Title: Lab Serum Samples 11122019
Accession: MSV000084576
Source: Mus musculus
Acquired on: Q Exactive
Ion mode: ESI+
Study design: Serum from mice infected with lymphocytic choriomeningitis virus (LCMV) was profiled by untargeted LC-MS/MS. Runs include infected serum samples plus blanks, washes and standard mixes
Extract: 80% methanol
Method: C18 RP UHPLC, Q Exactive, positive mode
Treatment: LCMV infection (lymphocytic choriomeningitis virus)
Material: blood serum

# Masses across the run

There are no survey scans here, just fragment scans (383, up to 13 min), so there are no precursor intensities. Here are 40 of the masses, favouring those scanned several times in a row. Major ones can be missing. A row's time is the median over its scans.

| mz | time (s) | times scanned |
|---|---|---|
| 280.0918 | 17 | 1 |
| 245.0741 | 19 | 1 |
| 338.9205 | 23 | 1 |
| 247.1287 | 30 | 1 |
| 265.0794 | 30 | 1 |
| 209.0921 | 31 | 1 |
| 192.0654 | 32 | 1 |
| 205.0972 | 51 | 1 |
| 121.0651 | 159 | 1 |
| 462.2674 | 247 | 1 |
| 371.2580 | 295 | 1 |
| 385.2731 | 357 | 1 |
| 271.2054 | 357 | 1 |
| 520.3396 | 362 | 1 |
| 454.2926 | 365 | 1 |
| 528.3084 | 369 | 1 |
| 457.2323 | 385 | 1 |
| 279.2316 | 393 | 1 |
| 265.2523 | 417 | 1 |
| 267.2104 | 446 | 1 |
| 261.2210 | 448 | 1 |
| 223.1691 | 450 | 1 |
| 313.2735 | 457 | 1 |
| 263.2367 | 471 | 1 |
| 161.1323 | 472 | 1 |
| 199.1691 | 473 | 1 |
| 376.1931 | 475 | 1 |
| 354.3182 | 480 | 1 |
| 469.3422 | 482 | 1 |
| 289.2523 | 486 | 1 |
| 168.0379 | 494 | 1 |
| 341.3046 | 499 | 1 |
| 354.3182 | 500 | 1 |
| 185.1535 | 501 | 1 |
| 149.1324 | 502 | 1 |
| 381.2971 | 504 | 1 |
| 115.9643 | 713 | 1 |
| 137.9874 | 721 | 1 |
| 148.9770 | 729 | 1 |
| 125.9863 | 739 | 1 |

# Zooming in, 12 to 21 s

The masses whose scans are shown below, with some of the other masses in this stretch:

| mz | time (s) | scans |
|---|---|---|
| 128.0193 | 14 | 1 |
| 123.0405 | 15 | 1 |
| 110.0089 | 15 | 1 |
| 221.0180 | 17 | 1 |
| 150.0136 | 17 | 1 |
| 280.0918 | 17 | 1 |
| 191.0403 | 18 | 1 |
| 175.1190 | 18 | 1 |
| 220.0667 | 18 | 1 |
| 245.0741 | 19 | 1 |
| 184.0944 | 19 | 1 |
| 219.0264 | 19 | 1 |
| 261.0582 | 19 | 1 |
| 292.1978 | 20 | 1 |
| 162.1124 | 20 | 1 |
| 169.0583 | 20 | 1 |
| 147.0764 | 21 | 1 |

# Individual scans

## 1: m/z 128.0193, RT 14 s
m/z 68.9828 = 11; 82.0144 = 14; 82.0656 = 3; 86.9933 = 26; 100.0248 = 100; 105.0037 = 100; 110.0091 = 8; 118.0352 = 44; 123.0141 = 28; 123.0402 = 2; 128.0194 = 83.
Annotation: Probably not a sample metabolite as such: magnesium adduct ion, MgC3H6NO3+. (p = 0.73)

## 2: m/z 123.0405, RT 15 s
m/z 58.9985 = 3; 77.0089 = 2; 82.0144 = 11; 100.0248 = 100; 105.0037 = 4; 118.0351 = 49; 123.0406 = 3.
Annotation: Probably not a sample metabolite as such: magnesium adduct ion, MgC4H7N2O+. (p = 0.89)

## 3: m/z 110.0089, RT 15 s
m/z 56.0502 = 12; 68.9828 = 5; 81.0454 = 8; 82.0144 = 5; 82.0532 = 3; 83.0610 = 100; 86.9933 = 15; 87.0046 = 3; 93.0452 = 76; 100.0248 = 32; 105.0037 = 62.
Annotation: Probably not a sample metabolite as such: magnesium adduct ion, MgC3H4NO2+. (p = 0.80)

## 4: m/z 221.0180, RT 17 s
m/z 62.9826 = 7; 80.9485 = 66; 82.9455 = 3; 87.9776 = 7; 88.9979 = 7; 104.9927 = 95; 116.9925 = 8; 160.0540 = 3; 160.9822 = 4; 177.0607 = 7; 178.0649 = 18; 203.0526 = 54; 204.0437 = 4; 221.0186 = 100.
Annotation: Ion formula C5H11NaO6P+; adduct and structure open. Possibly formed in the source. Much of the strong signal is not assigned to this ion.

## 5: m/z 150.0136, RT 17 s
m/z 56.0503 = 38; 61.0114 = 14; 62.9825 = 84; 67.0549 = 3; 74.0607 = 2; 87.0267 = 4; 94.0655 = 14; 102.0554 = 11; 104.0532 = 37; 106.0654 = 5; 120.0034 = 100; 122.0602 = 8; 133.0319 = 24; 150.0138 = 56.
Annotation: Precursor loses CH2O to 120.0034.

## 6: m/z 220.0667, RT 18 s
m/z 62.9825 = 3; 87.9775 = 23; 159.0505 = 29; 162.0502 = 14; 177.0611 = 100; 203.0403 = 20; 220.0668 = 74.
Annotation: Precursor loses NH3 to 203.0403, HNCO to 177.0611.

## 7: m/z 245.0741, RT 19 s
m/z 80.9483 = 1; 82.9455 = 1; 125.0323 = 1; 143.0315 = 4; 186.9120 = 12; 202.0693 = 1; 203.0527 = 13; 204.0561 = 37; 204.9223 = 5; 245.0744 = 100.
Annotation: Best ion formula, uncertain: C7H14N2NaO6+.

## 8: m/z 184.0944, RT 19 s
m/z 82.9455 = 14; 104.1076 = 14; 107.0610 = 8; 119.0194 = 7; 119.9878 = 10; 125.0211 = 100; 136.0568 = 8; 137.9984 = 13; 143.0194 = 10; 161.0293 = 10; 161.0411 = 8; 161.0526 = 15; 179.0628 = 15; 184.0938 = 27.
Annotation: Likely Carnitine, C[N+](C)(C)CC(O)CC(=O)O (C7H15NO3, [M+Na]+). (p = 0.76).
Assigned peaks:
104.1076 C5H14NO+ choline
125.0211 C4H6NaO3+ (C3H9N lost)
184.0938 precursor
Possible structures for C7H16NO3 [M+Na]+ (probability):
Carnitine, C[N+](C)(C)CC(O)CC(=O)O, p=0.76
other, p=0.24

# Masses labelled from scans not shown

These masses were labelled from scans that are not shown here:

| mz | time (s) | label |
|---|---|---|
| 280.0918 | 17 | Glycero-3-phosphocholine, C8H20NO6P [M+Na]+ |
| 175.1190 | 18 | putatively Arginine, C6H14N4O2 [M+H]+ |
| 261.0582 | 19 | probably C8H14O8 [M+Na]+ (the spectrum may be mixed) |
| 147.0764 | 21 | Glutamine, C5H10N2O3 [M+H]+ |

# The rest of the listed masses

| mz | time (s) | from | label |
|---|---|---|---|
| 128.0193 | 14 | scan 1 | probably a magnesium adduct ion |
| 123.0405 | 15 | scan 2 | probably a magnesium adduct ion |
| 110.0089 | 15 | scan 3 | probably a magnesium adduct ion |
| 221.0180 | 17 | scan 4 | probably C5H11NaO6P+ (the spectrum may be mixed) |
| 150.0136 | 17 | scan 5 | unknown |
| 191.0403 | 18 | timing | probably [M+2Na-H]+ of the molecule that gives 147.0764 (Glutamine) |
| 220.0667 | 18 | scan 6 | unknown |
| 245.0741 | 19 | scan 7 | tentatively C7H14N2NaO6+ |
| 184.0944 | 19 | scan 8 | likely Carnitine, C7H15NO3 [M+Na]+ |
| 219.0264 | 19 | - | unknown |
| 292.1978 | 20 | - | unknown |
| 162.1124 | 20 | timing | probably [M+H]+ of the molecule that gives 184.0944 (likely Carnitine) |
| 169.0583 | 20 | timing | probably [M+Na]+ of the molecule that gives 147.0764 (Glutamine) |

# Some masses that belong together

- At 19 s, 2 masses probably come from one molecule, likely Carnitine (C7H15NO3): 184.0944 [M+Na]+ and 162.1124 [M+H]+.
- At 21 s, 3 masses probably come from one molecule, Glutamine (C5H10N2O3): 147.0764 [M+H]+, 169.0583 [M+Na]+ and 191.0403 [M+2Na-H]+.